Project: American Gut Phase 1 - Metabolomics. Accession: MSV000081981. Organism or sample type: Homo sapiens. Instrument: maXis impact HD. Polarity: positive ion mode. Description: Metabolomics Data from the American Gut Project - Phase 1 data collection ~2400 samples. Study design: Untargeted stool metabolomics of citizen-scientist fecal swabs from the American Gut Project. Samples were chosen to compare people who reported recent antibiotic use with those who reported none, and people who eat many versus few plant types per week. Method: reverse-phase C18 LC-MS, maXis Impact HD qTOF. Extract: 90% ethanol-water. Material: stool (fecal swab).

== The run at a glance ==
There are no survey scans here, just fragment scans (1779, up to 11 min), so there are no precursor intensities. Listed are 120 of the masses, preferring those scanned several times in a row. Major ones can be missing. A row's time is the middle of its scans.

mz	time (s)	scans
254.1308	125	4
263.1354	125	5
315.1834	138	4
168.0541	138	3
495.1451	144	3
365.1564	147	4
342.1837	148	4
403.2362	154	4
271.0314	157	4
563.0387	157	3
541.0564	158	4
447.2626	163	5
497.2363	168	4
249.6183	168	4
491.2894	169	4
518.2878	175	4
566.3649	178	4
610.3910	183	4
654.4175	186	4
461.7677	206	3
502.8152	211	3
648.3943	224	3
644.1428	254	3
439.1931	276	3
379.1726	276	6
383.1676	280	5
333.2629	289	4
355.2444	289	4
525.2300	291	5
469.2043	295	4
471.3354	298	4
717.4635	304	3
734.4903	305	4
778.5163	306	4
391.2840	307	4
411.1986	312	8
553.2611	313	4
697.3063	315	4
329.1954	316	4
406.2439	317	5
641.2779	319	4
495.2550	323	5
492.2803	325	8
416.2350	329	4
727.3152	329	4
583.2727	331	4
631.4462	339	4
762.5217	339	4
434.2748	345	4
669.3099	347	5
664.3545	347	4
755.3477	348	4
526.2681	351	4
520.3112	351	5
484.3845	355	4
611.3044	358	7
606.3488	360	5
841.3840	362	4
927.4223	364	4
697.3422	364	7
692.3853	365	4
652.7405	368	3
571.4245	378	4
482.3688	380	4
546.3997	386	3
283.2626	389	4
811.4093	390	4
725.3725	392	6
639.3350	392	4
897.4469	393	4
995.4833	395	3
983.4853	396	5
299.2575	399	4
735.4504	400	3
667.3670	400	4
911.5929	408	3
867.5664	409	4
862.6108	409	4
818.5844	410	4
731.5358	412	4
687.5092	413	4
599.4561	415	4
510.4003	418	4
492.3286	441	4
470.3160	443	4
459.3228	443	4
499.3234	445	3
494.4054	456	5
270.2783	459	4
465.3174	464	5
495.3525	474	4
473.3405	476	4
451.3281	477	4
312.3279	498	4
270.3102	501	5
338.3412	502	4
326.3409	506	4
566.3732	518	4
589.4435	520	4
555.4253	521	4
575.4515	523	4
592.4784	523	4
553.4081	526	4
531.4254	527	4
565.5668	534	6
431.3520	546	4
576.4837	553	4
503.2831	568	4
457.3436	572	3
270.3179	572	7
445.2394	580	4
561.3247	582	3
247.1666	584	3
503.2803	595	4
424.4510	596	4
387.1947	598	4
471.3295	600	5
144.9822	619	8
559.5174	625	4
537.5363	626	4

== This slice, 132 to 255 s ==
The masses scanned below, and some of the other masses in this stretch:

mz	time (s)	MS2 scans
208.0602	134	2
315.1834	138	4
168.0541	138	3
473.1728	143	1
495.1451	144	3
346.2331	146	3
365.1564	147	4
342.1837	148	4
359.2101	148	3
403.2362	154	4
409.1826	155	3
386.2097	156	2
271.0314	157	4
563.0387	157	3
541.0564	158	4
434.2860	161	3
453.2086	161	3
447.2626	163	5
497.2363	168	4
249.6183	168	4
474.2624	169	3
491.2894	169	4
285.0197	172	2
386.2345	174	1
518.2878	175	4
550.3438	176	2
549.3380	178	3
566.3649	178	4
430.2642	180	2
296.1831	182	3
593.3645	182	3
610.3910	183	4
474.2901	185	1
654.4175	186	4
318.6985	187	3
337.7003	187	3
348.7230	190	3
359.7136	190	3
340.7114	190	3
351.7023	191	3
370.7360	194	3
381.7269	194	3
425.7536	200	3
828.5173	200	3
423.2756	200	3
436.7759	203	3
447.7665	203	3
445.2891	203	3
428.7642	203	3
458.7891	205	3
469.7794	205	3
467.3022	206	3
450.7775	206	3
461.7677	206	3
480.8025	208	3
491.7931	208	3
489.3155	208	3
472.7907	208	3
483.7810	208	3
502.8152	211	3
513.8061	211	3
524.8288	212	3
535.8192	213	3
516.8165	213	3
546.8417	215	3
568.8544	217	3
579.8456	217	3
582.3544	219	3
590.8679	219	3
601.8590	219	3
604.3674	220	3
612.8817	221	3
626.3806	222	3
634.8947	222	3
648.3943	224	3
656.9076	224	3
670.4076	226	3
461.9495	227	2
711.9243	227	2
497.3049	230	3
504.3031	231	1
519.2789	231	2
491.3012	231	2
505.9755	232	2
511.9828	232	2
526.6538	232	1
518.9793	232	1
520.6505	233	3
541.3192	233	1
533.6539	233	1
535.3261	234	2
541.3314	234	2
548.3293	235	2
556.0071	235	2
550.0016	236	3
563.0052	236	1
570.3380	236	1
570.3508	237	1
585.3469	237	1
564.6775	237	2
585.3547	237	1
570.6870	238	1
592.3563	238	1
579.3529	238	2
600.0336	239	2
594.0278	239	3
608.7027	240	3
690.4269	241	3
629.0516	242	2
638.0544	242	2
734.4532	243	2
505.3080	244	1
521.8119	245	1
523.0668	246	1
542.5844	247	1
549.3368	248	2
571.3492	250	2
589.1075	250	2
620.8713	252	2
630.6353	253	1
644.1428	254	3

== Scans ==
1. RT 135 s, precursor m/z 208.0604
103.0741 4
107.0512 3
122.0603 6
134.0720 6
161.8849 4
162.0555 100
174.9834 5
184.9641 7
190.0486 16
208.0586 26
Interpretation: Likely formula C10H9NO4 ([M+H]+, ion C10H10NO4+).
Annotated peaks: 122.0603: C7H8NO+ loss of C3H2O3; 162.0555: C9H8NO2+ loss of CH2O2; 190.0486: C10H8NO3+ loss of H2O; 208.0586: precursor

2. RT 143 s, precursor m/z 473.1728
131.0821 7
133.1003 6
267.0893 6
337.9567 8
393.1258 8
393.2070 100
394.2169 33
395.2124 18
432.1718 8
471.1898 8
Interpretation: Losses from the precursor: HPO3 to 393.2070.

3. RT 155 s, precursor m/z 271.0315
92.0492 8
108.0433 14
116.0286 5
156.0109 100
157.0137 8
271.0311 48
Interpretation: Neutral formula C9H10N4O2S2 ([M+H]+); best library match sulfamethizole, SMILES Cc1nnc(NS(=O)(=O)c2ccc(N)cc2)s1.
Annotated peaks: 92.0492: C6H6N+ (piece *c1ccc(N)cc1); 108.0433: C6H6NO+; 156.0109: C6H6NO2S+ (piece *S(=O)(=O)c1ccc(N)cc1); 271.0311: precursor

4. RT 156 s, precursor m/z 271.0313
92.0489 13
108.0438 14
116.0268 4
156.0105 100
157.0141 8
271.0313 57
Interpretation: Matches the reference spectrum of sulfamethizole. Formula C9H10N4O2S2, ion [M+H]+, structure Cc1nnc(NS(=O)(=O)c2ccc(N)cc2)s1.
Annotated peaks: 92.0489: C6H6N+ (piece *c1ccc(N)cc1); 108.0438: C6H6NO+; 116.0268: C3H6N3S+; 156.0105: C6H6NO2S+ (piece *S(=O)(=O)c1ccc(N)cc1); 271.0313: precursor

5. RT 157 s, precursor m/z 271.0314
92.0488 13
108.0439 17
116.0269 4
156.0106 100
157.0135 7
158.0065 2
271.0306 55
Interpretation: C9H10N4O2S2, seen as [M+H]+. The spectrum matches sulfamethizole, Cc1nnc(NS(=O)(=O)c2ccc(N)cc2)s1 (MSI level 2).
Annotated peaks: 92.0488: C6H6N+ (piece *c1ccc(N)cc1); 108.0439: C6H6NO+; 116.0269: C3H6N3S+; 156.0106: C6H6NO2S+ (piece *S(=O)(=O)c1ccc(N)cc1); 271.0306: precursor

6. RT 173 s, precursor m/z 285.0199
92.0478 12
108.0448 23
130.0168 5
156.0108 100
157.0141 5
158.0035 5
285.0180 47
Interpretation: [M+H]+ of Sulfachloropyridazine (C10H9ClN4O2S); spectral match. O=S(=O)(Nc1ccc(Cl)nn1)c1ccc(N)cc1 The isomer Sulfaclozine (Nc1ccc(S(=O)(=O)Nc2cncc(Cl)n2)cc1) fits about as well.
Annotated peaks: 108.0448: C6H6NO+; 130.0168: C4H5ClN3+; 156.0108: C6H6NO2S+; 285.0180: precursor

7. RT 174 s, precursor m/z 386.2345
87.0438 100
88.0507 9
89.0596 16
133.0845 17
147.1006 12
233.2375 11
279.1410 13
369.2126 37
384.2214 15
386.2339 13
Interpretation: By mass alone: 89.0596 C4H9O2+, 87.0438 C4H7O2+.

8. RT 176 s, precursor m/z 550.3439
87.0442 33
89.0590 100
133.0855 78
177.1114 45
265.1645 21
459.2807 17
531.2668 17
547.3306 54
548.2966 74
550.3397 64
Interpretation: Likely formula C23H48O13 ([M+NH4]+, ion C23H52NO13+).
Annotated peaks: 87.0442: C4H7O2+; 89.0590: C4H9O2+; 265.1645: C12H25O6+; 459.2807: C20H43O11+ loss of C3H9NO2; 550.3397: precursor

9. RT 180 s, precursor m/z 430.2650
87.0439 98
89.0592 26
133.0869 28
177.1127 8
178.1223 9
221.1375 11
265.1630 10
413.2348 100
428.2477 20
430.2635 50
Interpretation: Likely formula C18H36O10 ([M+NH4]+, ion C18H40NO10+).
Candidates for C18H36O10 [M+NH4]+, with the chance of each: CC(=O)OCCOCCOCCOCCOCCOCCOCCOCCO (in silico) (20%); something else (80%)
Annotated peaks: 87.0439: C4H7O2+; 89.0592: C4H9O2+; 178.1223: C11H16NO+; 265.1630: C12H25O6+; 413.2348: C18H37O10+ loss of NH3; 430.2635: precursor

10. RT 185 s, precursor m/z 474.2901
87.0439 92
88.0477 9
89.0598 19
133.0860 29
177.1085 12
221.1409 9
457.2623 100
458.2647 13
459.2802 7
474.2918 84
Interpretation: Likely formula C20H40O11 ([M+NH4]+, ion C20H44NO11+).
Candidates for C20H40O11 [M+NH4]+, with the chance of each: CC(=O)OCCOCCOCCOCCOCCOCCOCCOCCOCCO (in silico) (20%); something else (80%)
Annotated peaks: 87.0439: C4H7O2+; 89.0598: C4H9O2+; 457.2623: C20H41O11+ loss of NH3; 474.2918: precursor

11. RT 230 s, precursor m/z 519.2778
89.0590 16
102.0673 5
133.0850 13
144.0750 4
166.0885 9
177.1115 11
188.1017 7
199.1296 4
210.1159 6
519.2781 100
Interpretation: Ion formula probably C25H43O11+. This scan alone may not settle the call.

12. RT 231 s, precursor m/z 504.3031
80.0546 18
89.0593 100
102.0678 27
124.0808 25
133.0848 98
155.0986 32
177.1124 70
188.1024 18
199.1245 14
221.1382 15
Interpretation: Ion formula probably C21H46NO12+. This scan alone may not settle the call.
Annotated peaks: 89.0593: C4H9O2+

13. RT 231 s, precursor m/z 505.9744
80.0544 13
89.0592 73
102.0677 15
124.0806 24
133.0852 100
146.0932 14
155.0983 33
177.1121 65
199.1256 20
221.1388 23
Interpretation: By mass alone: 89.0592 C4H9O2+.

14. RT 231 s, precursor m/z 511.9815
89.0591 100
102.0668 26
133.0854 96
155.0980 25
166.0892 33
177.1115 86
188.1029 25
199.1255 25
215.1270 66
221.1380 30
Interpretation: By mass alone: 89.0591 C4H9O2+.

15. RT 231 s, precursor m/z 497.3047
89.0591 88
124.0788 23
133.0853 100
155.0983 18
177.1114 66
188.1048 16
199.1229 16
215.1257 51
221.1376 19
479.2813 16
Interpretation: By mass alone: 89.0591 C4H9O2+.

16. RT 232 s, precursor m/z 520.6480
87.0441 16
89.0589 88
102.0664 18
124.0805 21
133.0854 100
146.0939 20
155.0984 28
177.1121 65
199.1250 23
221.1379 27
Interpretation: By mass alone: 89.0589 C4H9O2+, 87.0441 C4H7O2+.

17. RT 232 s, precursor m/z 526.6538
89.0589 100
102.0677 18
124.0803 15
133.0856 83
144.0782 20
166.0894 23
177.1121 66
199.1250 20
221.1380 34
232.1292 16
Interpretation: By mass alone: 89.0589 C4H9O2+.

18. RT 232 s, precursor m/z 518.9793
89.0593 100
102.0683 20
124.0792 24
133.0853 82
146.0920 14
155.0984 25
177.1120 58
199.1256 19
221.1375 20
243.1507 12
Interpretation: By mass alone: 89.0593 C4H9O2+.

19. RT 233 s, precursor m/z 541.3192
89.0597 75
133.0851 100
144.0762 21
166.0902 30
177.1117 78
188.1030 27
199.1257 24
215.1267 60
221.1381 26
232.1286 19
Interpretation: Ion formula probably C25H49O12+.
Candidates for C25H48O12 [M+H]+, with the chance of each: O=C(O)CCCCCCCC(=O)OCCOCCOCCOCCOCCOCCOCCOCCO (in silico) (17%); something else (83%)
Annotated peaks: 89.0597: C4H9O2+; 215.1267: C11H19O4+

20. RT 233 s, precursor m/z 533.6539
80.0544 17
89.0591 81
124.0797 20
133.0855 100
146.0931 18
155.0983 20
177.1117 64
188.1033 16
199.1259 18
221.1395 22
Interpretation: By mass alone: 89.0591 C4H9O2+.

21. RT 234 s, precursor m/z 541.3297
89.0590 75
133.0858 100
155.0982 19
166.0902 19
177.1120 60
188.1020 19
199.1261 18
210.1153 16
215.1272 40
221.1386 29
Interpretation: By mass alone: 89.0590 C4H9O2+.

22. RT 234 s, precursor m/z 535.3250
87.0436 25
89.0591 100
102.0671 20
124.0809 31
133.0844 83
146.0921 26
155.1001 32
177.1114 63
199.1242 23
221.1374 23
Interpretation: By mass alone: 89.0591 C4H9O2+, 87.0436 C4H7O2+.

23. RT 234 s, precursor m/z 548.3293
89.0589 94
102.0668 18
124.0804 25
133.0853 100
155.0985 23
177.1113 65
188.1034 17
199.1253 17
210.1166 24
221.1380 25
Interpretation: By mass alone: 89.0589 C4H9O2+.

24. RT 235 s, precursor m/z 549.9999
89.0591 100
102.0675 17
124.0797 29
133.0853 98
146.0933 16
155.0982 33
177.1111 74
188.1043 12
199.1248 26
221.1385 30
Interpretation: By mass alone: 89.0591 C4H9O2+.

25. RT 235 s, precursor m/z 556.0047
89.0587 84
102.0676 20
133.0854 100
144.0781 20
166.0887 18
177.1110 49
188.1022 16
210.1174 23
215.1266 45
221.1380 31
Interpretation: By mass alone: 89.0587 C4H9O2+.

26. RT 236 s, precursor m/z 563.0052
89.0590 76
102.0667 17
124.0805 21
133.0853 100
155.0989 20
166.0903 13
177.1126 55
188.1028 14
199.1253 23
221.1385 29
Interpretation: By mass alone: 89.0590 C4H9O2+.

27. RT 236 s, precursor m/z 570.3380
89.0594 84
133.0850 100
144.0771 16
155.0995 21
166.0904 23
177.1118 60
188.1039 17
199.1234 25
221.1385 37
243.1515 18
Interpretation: By mass alone: 89.0594 C4H9O2+.

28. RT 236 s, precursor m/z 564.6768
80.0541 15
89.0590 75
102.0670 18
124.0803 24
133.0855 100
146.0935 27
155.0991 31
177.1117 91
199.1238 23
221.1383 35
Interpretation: By mass alone: 89.0590 C4H9O2+.

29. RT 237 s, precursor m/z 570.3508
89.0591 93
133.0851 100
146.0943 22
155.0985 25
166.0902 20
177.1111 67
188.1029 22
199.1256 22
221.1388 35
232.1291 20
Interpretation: By mass alone: 89.0591 C4H9O2+.

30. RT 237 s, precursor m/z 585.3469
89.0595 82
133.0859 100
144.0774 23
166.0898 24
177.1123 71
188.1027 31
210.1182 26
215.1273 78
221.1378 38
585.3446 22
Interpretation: Likely formula C27H52O13 ([M+H]+, ion C27H53O13+).
Candidates for C27H52O13 [M+H]+, with the chance of each: O=C(O)CCCCCCCC(=O)OCCOCCOCCOCCOCCOCCOCCOCCOCCO (in silico) (10%); C#CCOCCOCCOCCOCCOCCOCCOCCOCCOCCOCCOCCOCCO (6%); something else (84%)
Annotated peaks: 89.0595: C4H9O2+; 215.1273: C11H19O4+; 585.3446: precursor

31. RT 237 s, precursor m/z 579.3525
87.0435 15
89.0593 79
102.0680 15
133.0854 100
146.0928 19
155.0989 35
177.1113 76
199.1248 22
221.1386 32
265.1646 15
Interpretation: Ion formula probably C32H51O9+. This scan alone may not settle the call.
Annotated peaks: 87.0435: C4H7O2+; 265.1646: C12H25O6+

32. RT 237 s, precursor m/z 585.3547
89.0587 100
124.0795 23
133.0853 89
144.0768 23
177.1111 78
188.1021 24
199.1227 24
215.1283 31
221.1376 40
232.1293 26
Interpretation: By mass alone: 89.0587 C4H9O2+.

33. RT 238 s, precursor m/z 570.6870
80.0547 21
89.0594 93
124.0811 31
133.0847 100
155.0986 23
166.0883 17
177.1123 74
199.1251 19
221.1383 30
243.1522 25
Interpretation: By mass alone: 89.0594 C4H9O2+.

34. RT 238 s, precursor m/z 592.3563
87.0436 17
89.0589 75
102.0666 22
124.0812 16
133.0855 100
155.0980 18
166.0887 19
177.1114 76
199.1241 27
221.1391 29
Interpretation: By mass alone: 89.0589 C4H9O2+, 87.0436 C4H7O2+.

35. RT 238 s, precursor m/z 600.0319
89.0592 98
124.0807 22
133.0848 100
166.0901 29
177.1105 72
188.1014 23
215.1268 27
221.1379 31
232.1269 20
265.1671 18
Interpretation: By mass alone: 89.0592 C4H9O2+.

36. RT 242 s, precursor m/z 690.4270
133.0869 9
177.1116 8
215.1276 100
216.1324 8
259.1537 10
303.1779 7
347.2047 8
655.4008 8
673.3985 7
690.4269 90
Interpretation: Likely formula C31H60O15 ([M+NH4]+, ion C31H64NO15+).
Candidates for C31H60O15 [M+NH4]+, with the chance of each: O=C(O)CCCCCCCC(=O)OCCOCCOCCOCCOCCOCCOCCOCCOCCOCCOCCO (in silico) (19%); something else (81%)
Annotated peaks: 215.1276: C11H19O4+; 259.1537: C13H23O5+; 303.1779: C15H27O6+; 347.2047: C17H31O7+; 673.3985: C31H61O15+ loss of NH3; 690.4269: precursor

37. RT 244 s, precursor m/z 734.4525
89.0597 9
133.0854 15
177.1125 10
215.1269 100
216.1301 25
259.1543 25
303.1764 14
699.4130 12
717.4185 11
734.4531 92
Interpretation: Likely formula C33H64O16 ([M+NH4]+, ion C33H68NO16+).
Candidates for C33H64O16 [M+NH4]+, with the chance of each: O=C(O)CCCCCCCC(=O)OCCOCCOCCOCCOCCOCCOCCOCCOCCOCCOCCOCCO (in silico) (19%); something else (81%)
Annotated peaks: 89.0597: C4H9O2+; 215.1269: C11H19O4+; 259.1543: C13H23O5+; 699.4130: C33H63O15+ loss of H2O + NH3; 734.4531: precursor

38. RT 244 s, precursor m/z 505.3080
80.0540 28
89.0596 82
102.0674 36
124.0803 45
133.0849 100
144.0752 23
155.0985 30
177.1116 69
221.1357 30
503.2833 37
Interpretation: By mass alone: 89.0596 C4H9O2+.

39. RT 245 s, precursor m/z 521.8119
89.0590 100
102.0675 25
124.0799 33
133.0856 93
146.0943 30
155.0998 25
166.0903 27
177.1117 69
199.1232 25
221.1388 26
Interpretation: By mass alone: 89.0590 C4H9O2+.

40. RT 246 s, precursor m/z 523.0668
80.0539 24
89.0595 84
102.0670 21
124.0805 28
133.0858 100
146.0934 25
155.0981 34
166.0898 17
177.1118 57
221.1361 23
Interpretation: By mass alone: 89.0595 C4H9O2+.

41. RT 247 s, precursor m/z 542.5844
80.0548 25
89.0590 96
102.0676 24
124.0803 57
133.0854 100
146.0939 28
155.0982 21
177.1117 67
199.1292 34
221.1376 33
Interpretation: By mass alone: 89.0590 C4H9O2+.

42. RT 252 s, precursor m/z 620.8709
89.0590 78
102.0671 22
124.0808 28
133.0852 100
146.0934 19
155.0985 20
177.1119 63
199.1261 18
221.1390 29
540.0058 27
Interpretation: By mass alone: 89.0590 C4H9O2+.

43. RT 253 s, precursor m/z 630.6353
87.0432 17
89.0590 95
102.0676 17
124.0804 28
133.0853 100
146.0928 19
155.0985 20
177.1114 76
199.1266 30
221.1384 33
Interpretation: By mass alone: 89.0590 C4H9O2+, 87.0432 C4H7O2+.

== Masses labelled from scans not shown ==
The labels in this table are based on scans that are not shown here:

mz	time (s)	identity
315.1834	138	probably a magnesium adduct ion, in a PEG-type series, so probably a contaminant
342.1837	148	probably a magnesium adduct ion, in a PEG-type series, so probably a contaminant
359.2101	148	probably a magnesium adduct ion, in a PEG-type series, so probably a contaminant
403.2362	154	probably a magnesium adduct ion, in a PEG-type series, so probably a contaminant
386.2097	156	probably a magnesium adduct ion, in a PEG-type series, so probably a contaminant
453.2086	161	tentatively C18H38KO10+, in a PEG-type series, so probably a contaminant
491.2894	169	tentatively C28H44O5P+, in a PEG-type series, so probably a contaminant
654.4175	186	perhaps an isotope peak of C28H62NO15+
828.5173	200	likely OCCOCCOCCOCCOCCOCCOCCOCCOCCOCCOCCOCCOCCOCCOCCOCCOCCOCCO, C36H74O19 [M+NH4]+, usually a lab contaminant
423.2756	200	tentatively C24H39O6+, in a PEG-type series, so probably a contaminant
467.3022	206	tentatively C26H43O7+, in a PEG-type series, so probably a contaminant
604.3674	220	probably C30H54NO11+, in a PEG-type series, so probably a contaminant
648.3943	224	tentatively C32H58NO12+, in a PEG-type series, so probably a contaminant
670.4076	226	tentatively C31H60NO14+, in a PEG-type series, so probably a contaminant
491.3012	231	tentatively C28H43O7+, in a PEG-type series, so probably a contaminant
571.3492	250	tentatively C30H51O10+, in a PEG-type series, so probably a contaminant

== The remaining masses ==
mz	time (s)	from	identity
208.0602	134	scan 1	probably C10H9NO4 [M+H]+
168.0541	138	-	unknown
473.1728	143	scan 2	unknown
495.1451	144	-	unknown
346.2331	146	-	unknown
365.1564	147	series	probably an ethoxylated polymer, in a series with steps of C2H4O
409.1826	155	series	probably an ethoxylated polymer, in a series with steps of C2H4O
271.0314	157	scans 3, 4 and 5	putatively sulfamethizole, C9H10N4O2S2 [M+H]+, often an added standard
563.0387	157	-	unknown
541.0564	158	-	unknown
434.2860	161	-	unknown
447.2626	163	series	probably an ethoxylated polymer, in a series with steps of C2H4O
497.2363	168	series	probably an ethoxylated polymer, in a series with steps of C2H4O
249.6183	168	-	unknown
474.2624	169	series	probably an ethoxylated polymer, in a series with steps of C2H4O
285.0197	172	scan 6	putatively Sulfachloropyridazine or an isomer, C10H9ClN4O2S [M+H]+, often an added standard
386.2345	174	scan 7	unknown
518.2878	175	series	probably an ethoxylated polymer, in a series with steps of C2H4O
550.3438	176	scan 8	probably C23H48O13 [M+NH4]+, in a PEG-type series, so probably a contaminant
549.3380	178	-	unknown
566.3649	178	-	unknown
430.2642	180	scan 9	probably C18H36O10 [M+NH4]+
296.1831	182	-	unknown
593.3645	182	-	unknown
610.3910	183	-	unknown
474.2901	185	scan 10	probably C20H40O11 [M+NH4]+
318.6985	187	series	probably an ethoxylated polymer, in a series with steps of C2H4O
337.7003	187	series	probably an ethoxylated polymer, in a series with steps of C2H4O
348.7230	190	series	probably an ethoxylated polymer, in a series with steps of C2H4O
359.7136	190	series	probably an ethoxylated polymer, in a series with steps of C2H4O
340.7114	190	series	probably an ethoxylated polymer, in a series with steps of C2H4O
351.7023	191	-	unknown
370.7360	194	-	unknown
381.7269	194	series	probably an ethoxylated polymer, in a series with steps of C2H4O
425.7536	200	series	probably an ethoxylated polymer, in a series with steps of C2H4O
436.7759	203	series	probably an ethoxylated polymer, in a series with steps of C2H4O
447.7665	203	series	probably an ethoxylated polymer, in a series with steps of C2H4O
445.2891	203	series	probably an ethoxylated polymer, in a series with steps of C2H4O
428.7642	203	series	probably an ethoxylated polymer, in a series with steps of C2H4O
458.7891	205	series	probably an ethoxylated polymer, in a series with steps of C2H4O
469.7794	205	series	probably an ethoxylated polymer, in a series with steps of C2H4O
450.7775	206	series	probably an ethoxylated polymer, in a series with steps of C2H4O
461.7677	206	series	probably an ethoxylated polymer, in a series with steps of C2H4O
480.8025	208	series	probably an ethoxylated polymer, in a series with steps of C2H4O
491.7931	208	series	probably an ethoxylated polymer, in a series with steps of C2H4O
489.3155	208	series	probably an ethoxylated polymer, in a series with steps of C2H4O
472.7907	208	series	probably an ethoxylated polymer, in a series with steps of C2H4O
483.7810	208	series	probably an ethoxylated polymer, in a series with steps of C2H4O
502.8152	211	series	probably an ethoxylated polymer, in a series with steps of C2H4O
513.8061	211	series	probably an ethoxylated polymer, in a series with steps of C2H4O
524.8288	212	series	probably an ethoxylated polymer, in a series with steps of C2H4O
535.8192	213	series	probably an ethoxylated polymer, in a series with steps of C2H4O
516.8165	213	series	probably an ethoxylated polymer, in a series with steps of C2H4O
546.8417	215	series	probably an ethoxylated polymer, in a series with steps of C2H4O
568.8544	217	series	probably an ethoxylated polymer, in a series with steps of C2H4O
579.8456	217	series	probably an ethoxylated polymer, in a series with steps of C2H4O
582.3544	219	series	probably an ethoxylated polymer, in a series with steps of C2H4O
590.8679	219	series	probably an ethoxylated polymer, in a series with steps of C2H4O
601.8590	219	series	probably an ethoxylated polymer, in a series with steps of C2H4O
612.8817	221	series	probably an ethoxylated polymer, in a series with steps of C2H4O
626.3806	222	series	probably an ethoxylated polymer, in a series with steps of C2H4O
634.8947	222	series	probably an ethoxylated polymer, in a series with steps of C2H4O
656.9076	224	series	probably an ethoxylated polymer, in a series with steps of C2H4O
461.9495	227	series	probably an ethoxylated polymer, in a series with steps of C2H4O
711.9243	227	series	probably an ethoxylated polymer, in a series with steps of C2H4O
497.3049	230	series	probably an ethoxylated polymer, in a series with steps of C2H4O
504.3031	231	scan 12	tentatively C21H46NO12+, in a PEG-type series, so probably a contaminant
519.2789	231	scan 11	tentatively C25H43O11+
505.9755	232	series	probably an ethoxylated polymer, in a series with steps of C2H4O
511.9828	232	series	probably an ethoxylated polymer, in a series with steps of C2H4O
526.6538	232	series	probably an ethoxylated polymer, in a series with steps of C2H4O
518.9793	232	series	probably an ethoxylated polymer, in a series with steps of C2H4O
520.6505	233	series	probably an ethoxylated polymer, in a series with steps of C2H4O
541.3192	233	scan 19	tentatively C25H49O12+
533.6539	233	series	probably an ethoxylated polymer, in a series with steps of C2H4O
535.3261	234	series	probably an ethoxylated polymer, in a series with steps of C2H4O
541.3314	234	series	probably an ethoxylated polymer, in a series with steps of C2H4O
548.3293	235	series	probably an ethoxylated polymer, in a series with steps of C2H4O
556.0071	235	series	probably an ethoxylated polymer, in a series with steps of C2H4O
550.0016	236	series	probably an ethoxylated polymer, in a series with steps of C2H4O
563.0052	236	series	probably an ethoxylated polymer, in a series with steps of C2H4O
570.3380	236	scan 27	unknown
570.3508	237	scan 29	unknown
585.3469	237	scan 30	probably C27H52O13 [M+H]+
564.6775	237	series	probably an ethoxylated polymer, in a series with steps of C2H4O
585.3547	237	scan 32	unknown
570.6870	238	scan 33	unknown
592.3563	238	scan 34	unknown
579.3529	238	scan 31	tentatively C32H51O9+, in a PEG-type series, so probably a contaminant
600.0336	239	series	probably an ethoxylated polymer, in a series with steps of C2H4O
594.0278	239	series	probably an ethoxylated polymer, in a series with steps of C2H4O
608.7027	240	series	probably an ethoxylated polymer, in a series with steps of C2H4O
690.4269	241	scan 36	probably C31H60O15 [M+NH4]+
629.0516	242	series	probably an ethoxylated polymer, in a series with steps of C2H4O
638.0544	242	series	probably an ethoxylated polymer, in a series with steps of C2H4O
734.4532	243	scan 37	probably C33H64O16 [M+NH4]+
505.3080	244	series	probably an ethoxylated polymer, in a series with steps of C2H4O
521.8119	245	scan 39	unknown
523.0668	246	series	probably an ethoxylated polymer, in a series with steps of C2H4O
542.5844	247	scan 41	unknown
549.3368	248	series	probably an ethoxylated polymer, in a series with steps of C2H4O
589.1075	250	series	probably an ethoxylated polymer, in a series with steps of C2H4O
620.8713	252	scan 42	unknown
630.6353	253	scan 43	unknown
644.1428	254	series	probably an ethoxylated polymer, in a series with steps of C2H4O